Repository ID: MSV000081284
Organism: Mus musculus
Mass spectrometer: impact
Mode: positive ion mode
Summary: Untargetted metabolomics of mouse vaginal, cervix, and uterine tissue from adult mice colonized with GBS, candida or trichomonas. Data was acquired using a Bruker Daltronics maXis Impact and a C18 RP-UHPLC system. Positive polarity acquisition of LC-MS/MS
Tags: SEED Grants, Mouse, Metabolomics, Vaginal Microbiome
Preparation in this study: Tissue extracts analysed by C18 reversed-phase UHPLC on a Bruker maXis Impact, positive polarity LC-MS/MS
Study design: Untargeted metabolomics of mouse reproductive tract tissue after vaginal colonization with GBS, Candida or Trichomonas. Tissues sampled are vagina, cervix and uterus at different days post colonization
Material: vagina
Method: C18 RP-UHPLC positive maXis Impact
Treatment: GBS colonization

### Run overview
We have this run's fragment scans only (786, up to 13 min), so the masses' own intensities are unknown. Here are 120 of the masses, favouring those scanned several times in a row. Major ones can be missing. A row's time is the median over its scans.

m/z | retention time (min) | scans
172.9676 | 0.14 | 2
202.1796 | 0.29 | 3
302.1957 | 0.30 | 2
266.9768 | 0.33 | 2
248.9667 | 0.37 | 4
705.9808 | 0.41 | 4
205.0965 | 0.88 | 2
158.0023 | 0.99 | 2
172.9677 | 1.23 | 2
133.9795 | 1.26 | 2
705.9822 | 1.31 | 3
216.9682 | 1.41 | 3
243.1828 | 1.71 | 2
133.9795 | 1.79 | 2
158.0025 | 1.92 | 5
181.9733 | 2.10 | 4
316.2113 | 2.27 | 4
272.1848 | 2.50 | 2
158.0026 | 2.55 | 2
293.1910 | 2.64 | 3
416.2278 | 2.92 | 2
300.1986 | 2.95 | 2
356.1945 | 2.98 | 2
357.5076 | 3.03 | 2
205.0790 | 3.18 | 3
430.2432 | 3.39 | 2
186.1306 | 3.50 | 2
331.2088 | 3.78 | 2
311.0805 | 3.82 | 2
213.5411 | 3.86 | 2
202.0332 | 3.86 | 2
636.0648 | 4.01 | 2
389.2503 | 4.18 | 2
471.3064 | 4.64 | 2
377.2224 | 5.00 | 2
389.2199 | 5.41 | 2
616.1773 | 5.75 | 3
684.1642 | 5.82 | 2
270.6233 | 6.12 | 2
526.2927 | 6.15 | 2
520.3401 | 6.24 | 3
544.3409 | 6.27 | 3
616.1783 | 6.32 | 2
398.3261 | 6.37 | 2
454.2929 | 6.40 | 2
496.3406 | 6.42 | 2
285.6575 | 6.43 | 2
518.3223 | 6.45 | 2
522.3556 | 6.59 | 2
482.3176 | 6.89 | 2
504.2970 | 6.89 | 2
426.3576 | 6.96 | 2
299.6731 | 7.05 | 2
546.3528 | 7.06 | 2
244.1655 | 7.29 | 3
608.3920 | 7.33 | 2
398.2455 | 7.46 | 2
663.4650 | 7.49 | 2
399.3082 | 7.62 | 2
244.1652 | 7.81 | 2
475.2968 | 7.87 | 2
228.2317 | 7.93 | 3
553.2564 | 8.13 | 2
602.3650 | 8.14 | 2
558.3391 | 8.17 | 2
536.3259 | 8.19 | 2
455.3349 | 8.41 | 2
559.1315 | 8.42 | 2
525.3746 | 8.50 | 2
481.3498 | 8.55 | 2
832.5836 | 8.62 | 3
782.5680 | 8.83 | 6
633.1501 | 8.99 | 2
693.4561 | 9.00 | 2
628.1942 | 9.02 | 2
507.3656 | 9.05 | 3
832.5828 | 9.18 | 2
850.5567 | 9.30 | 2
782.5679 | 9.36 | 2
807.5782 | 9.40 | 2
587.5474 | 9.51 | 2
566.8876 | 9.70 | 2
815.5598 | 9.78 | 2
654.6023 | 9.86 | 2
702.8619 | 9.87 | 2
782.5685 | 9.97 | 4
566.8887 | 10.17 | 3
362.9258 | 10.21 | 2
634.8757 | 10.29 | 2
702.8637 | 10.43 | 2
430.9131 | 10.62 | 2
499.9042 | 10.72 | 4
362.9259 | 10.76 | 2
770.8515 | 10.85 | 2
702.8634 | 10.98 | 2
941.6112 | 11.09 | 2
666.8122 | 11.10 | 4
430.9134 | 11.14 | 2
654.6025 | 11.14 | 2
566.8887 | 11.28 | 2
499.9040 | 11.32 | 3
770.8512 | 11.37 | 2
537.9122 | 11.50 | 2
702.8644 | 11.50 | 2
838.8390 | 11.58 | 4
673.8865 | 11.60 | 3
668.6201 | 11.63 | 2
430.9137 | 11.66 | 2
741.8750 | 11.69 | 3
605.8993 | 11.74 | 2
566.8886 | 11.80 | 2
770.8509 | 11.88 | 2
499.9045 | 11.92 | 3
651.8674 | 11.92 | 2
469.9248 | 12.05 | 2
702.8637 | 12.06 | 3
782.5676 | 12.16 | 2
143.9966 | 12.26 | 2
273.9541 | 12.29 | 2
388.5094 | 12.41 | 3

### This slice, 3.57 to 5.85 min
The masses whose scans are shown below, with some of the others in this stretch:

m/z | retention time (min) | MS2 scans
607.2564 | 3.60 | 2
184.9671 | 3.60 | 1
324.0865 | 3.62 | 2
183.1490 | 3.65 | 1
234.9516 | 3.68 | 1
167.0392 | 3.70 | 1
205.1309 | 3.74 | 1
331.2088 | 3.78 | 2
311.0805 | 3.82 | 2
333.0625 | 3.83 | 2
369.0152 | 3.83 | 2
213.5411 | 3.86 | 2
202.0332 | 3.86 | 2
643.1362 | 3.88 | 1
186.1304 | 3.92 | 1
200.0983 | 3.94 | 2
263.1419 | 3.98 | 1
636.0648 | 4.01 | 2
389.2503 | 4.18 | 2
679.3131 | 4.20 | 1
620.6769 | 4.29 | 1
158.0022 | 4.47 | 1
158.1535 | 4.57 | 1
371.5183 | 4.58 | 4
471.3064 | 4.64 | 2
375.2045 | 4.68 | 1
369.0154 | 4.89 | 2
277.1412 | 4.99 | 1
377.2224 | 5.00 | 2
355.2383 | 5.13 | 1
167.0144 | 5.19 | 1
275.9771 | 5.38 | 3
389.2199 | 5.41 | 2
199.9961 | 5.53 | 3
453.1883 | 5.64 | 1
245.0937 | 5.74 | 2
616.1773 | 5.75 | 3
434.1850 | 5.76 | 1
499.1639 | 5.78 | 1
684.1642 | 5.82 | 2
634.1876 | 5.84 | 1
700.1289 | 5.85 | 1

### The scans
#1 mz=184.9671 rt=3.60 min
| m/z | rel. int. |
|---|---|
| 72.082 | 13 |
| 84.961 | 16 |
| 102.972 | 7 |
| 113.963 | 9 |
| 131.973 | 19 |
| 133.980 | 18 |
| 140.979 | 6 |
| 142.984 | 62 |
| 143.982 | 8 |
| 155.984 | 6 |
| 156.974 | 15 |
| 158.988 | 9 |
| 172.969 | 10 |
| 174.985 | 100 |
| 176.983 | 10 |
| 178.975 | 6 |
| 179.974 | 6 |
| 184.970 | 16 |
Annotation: Likely inorganic or metal-containing ion. Estimated probability 0.80.

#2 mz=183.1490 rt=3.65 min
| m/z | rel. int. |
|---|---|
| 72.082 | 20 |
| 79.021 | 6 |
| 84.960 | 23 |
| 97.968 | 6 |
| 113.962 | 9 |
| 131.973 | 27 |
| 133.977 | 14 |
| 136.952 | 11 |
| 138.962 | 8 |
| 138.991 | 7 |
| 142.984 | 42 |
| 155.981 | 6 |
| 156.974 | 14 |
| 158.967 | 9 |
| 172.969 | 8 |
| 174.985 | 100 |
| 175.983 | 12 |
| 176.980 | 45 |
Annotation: Best ion formula, uncertain: C10H19N2O+. This scan alone may not settle the call. Much of the strong signal is not assigned to this ion.

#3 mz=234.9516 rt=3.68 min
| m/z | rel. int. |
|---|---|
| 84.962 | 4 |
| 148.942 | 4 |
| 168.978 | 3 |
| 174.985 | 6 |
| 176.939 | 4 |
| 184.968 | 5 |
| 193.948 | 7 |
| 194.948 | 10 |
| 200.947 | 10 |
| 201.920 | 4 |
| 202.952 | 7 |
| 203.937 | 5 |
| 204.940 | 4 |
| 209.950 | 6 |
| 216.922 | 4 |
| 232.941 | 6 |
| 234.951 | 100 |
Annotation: Likely inorganic or metal-containing ion. This scan alone may not settle the call. Estimated probability 0.78.

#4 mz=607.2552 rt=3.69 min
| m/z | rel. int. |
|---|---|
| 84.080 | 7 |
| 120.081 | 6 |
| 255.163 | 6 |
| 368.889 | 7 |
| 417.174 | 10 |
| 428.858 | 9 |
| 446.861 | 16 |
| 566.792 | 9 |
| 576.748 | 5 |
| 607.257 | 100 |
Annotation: Best ion formula, uncertain: C30H38F3N4O4S+. This scan alone may not settle the call.

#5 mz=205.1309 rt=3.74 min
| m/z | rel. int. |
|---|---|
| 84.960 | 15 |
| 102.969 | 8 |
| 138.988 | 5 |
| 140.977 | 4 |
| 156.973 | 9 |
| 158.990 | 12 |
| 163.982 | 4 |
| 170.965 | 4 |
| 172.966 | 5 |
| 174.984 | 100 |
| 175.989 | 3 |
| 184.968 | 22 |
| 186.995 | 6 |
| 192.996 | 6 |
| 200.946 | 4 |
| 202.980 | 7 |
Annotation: Likely inorganic or metal-containing ion. Estimated probability 0.80.

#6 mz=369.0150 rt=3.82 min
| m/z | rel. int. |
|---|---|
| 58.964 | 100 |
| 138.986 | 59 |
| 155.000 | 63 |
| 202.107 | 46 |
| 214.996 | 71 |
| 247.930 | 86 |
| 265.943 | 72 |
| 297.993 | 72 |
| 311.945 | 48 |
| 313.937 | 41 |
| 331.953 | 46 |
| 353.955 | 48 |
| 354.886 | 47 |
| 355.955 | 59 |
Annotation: Likely inorganic or metal-containing ion. Estimated probability 0.80.

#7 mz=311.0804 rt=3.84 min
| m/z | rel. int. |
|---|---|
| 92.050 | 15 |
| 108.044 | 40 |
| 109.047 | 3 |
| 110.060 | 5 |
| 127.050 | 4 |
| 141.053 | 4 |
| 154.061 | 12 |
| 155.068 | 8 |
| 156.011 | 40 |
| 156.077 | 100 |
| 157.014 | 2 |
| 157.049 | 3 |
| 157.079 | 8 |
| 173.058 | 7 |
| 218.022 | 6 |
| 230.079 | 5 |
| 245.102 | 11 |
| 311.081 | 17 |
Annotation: [M+H]+ of C12H14N4O4S, probably Sulfadimethoxine, COc1cc(NS(=O)(=O)c2ccc(N)cc2)nc(OC)n1. Estimated probability 0.79. Likely class: Benzene and substituted derivatives.
Possible structures for C12H14N4O4S [M+H]+ (probability): 0.79 Sulfadimethoxine, COc1cc(NS(=O)(=O)c2ccc(N)cc2)nc(OC)n1 | 0.09 sulphamoprine, COc1cc(OC)nc(NS(=O)(=O)c2ccc(N)cc2)n1 | 0.05 Sulfadoxine, COc1ncnc(NS(=O)(=O)c2ccc(N)cc2)c1OC | 0.07 not listed
Assigned peaks: 311.081 = C12H15N4O4S+ (precursor) | 245.102 = C12H13N4O2+ loss of H2O2S | 218.022 = C6H8N3O4S+ (*S(=O)(=O)Nc1cc(OC)nc(OC)n1) | 156.077 = C6H10N3O2+ (*Nc1cc(OC)nc(OC)n1) | 156.011 = C6H6NO2S+ (*S(=O)(=O)c1ccc(N)cc1) | 154.061 = C6H8N3O2+ (*Nc1cc(OC)nc(OC)n1) | 127.050 = C5H7N2O2+ | 110.060 = C6H8NO+ | 108.044 = C6H6NO+ | 92.050 = C6H6N+ (*c1ccc(N)cc1)

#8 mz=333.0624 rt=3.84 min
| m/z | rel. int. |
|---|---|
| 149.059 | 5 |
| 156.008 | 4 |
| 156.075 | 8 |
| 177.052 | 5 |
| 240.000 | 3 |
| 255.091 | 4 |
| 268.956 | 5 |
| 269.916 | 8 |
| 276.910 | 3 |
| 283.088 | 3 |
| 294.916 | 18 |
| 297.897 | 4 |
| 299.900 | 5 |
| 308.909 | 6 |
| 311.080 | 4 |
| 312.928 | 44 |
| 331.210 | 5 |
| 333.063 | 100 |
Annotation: Appears at about the same time as scan 7, and together they fit one molecule, C12H14N4O4S, as [M+H]+ there and [M+Na]+ here. That would make the ion C12H14N4NaO4S+.

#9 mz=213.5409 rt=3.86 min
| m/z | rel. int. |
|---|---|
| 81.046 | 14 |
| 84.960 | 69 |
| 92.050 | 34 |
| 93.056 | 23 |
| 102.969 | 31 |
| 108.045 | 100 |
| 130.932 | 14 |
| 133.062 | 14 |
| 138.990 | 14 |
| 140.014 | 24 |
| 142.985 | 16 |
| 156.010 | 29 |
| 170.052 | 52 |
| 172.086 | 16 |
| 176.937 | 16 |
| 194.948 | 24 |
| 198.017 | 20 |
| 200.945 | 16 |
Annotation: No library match. No confident formula.

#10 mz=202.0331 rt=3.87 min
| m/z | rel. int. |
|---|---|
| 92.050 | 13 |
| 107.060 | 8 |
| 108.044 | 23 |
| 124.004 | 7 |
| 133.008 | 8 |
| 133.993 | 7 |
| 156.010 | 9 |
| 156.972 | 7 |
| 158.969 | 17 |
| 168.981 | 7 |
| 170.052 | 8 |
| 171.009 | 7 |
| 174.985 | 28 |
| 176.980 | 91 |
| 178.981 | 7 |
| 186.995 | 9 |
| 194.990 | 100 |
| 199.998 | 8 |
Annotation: Likely inorganic or metal-containing ion. Estimated probability 0.80.

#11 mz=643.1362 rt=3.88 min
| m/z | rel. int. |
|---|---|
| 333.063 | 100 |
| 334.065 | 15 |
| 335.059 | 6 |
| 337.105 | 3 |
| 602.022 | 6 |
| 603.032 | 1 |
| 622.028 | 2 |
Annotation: Comes out with scan 7, and together they fit one molecule, C12H14N4O4S, as [M+H]+ there and [2M+Na]+ here. So this ion is probably C24H28N8NaO8S2+.

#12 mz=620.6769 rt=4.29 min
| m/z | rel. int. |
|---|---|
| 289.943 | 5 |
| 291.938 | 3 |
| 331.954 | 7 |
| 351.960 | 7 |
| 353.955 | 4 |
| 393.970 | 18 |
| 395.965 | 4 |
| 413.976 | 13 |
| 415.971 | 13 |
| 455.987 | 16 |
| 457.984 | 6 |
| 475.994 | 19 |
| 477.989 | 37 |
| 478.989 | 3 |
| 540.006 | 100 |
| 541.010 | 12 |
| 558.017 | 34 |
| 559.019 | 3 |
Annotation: Likely inorganic or metal-containing ion. Estimated probability 0.80.

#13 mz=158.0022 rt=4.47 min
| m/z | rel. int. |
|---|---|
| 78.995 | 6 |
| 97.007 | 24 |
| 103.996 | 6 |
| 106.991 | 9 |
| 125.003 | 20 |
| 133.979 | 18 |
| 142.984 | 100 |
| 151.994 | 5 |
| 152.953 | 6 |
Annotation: Likely inorganic or metal-containing ion. Estimated probability 0.80.

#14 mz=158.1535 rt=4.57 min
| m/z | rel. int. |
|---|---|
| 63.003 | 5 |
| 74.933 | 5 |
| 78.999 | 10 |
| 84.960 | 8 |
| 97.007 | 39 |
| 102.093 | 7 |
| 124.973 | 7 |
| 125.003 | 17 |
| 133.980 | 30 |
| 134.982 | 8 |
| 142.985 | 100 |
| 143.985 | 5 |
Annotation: Best ion formula, uncertain: C9H20NO+. This spectrum alone may not be enough to confirm it. Much of the strong signal is not assigned to this ion.

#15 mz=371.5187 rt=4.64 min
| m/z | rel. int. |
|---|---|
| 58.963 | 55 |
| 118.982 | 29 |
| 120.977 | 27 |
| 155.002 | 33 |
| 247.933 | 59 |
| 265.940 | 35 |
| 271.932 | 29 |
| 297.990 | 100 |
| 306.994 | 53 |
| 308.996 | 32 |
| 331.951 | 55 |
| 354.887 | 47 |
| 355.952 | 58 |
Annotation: Likely inorganic or metal-containing ion. Estimated probability 0.80.

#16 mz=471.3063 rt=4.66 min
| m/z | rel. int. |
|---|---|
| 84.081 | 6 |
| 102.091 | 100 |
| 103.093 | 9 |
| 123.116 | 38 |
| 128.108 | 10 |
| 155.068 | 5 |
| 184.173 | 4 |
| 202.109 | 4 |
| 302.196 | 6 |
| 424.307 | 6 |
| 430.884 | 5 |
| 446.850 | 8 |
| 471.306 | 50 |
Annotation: Likely formula C24H42N2O7 ([M+H]+, ion C24H43N2O7+). Estimated probability 0.79.
Assigned peaks: 471.306 = C24H43N2O7+ (precursor) | 302.196 = C15H28NO5+ | 123.116 = C9H15+ | 102.091 = C5H12NO+ | 84.081 = C5H10N+

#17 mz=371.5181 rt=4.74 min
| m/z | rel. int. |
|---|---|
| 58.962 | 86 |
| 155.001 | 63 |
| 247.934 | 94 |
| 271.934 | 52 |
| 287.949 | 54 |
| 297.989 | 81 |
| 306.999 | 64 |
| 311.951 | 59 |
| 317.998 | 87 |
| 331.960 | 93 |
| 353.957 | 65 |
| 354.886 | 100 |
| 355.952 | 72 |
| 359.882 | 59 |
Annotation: Likely inorganic or metal-containing ion. This scan alone may not settle the call. Estimated probability 0.77.

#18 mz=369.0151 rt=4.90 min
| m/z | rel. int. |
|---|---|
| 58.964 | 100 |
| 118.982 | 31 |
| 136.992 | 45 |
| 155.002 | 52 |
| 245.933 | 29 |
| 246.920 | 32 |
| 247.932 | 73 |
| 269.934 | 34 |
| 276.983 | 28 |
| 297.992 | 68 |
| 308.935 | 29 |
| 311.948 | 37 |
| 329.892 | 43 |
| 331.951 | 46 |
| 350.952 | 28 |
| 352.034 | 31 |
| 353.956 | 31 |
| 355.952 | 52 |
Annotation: Likely inorganic or metal-containing ion. This scan alone may not settle the call. Estimated probability 0.78.

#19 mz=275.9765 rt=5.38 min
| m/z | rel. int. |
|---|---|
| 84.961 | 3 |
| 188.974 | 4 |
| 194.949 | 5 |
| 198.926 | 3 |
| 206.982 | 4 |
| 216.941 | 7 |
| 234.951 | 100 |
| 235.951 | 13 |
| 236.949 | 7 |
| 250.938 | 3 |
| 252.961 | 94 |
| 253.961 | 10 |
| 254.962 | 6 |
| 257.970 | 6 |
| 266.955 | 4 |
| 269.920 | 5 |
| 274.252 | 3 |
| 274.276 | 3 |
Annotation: Likely inorganic or metal-containing ion. Estimated probability 0.80.

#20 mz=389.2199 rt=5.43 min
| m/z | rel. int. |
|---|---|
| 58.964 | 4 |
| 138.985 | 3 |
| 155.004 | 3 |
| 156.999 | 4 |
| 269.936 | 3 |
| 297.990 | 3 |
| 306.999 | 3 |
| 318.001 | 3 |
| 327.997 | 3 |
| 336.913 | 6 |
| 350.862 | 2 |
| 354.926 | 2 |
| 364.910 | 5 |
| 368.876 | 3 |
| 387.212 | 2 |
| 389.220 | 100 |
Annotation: Best ion formula, uncertain: C23H30N2NaO2+. This scan alone may not settle the call.

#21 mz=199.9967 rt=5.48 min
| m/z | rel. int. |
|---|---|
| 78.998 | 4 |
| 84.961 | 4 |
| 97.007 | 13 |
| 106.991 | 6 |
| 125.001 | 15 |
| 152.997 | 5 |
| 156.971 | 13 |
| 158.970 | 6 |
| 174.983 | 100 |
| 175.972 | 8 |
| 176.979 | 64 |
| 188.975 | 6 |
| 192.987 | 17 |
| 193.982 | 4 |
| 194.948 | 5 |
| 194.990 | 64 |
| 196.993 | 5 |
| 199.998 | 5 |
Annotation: Likely inorganic or metal-containing ion. Estimated probability 0.80.

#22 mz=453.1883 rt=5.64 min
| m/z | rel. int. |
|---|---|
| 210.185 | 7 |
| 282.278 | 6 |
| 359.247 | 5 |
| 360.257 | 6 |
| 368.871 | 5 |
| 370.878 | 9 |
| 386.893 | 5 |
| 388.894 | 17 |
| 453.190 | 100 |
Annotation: Best ion formula, uncertain: C24H30NaO7+. This scan alone may not settle the call.

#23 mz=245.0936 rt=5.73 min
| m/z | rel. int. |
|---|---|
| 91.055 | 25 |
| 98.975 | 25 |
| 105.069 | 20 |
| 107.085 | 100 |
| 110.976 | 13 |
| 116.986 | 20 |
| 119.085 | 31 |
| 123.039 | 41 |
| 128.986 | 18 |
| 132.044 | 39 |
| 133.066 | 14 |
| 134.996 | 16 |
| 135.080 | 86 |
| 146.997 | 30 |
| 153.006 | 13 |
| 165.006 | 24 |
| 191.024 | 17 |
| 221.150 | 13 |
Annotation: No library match. No confident formula.

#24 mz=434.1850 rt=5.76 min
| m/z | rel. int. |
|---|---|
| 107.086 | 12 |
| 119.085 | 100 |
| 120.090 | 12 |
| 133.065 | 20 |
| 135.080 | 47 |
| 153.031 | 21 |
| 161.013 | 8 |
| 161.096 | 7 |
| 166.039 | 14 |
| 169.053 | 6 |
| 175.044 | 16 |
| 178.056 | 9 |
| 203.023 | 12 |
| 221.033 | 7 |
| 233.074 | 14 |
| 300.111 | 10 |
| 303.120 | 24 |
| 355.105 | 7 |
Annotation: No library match. No confident formula.

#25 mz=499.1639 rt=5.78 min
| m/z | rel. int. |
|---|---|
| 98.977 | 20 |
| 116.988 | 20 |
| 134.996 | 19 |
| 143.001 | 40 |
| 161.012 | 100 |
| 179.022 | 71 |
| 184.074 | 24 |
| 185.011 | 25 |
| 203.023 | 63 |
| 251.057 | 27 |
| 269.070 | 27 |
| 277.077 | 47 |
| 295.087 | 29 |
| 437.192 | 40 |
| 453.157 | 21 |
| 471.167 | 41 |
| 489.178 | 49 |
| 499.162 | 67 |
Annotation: Likely metal adduct ion. Estimated probability 0.78.

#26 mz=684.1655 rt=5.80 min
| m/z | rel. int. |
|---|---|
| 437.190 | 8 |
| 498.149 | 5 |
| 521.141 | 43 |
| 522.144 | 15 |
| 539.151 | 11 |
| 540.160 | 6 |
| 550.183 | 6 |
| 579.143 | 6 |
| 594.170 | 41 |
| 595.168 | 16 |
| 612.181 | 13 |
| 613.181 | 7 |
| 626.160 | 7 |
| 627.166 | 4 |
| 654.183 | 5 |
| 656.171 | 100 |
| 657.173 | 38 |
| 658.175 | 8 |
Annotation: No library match. Candidate ion formulas, none certain: C22H38NO21S+, score 0.23. Precursor loses CO to 656.171.

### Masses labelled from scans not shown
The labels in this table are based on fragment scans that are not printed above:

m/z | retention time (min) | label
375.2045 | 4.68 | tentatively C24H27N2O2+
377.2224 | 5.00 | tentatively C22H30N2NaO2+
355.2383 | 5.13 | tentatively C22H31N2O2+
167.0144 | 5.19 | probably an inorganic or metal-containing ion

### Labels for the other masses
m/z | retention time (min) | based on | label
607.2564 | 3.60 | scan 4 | tentatively C30H38F3N4O4S+
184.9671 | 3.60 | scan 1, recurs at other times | probably an inorganic or metal-containing ion (perhaps background, or a peak's tail)
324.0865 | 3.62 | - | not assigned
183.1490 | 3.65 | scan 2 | tentatively C10H19N2O+ (the spectrum may be mixed)
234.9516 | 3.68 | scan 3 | probably an inorganic or metal-containing ion
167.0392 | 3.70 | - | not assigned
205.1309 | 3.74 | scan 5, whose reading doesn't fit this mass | not assigned
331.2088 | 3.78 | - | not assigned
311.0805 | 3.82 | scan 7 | likely Sulfadimethoxine, C12H14N4O4S [M+H]+, often an added standard
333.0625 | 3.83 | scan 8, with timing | probably [M+Na]+ of the molecule that gives 311.0805 (likely Sulfadimethoxine), often an added standard
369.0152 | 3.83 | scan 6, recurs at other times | probably an inorganic or metal-containing ion (perhaps background, or a peak's tail)
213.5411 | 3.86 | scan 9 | not assigned
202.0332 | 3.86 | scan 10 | probably an inorganic or metal-containing ion
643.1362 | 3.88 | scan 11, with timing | probably [2M+Na]+ of the molecule that gives 311.0805 (likely Sulfadimethoxine), often an added standard
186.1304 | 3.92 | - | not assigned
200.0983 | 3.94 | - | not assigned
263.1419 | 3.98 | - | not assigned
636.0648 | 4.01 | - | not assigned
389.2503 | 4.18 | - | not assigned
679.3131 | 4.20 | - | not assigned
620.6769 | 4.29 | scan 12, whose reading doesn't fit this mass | not assigned
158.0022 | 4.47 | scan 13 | probably an inorganic or metal-containing ion
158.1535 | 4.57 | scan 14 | tentatively C9H20NO+ (the spectrum may be mixed)
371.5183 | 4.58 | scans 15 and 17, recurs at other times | probably an inorganic or metal-containing ion (perhaps background, or a peak's tail)
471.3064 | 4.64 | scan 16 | probably C24H42N2O7 [M+H]+
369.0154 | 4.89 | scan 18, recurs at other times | probably an inorganic or metal-containing ion (perhaps background, or a peak's tail)
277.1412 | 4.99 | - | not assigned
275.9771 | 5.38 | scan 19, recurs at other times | probably an inorganic or metal-containing ion (perhaps background, or a peak's tail)
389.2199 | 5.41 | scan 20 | tentatively C23H30N2NaO2+
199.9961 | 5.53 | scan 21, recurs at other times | probably an inorganic or metal-containing ion (perhaps background, or a peak's tail)
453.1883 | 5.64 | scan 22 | tentatively C24H30NaO7+
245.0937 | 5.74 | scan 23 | not assigned
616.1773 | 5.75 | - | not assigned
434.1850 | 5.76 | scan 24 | not assigned
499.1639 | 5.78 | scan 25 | probably a metal adduct ion
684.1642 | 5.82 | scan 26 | not assigned
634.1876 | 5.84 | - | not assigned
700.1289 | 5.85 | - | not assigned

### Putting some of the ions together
- At 3.82 min, 3 masses probably come from one molecule, likely Sulfadimethoxine (C12H14N4O4S), often an added standard: 311.0805 [M+H]+, 333.0625 [M+Na]+ and 643.1362 [2M+Na]+.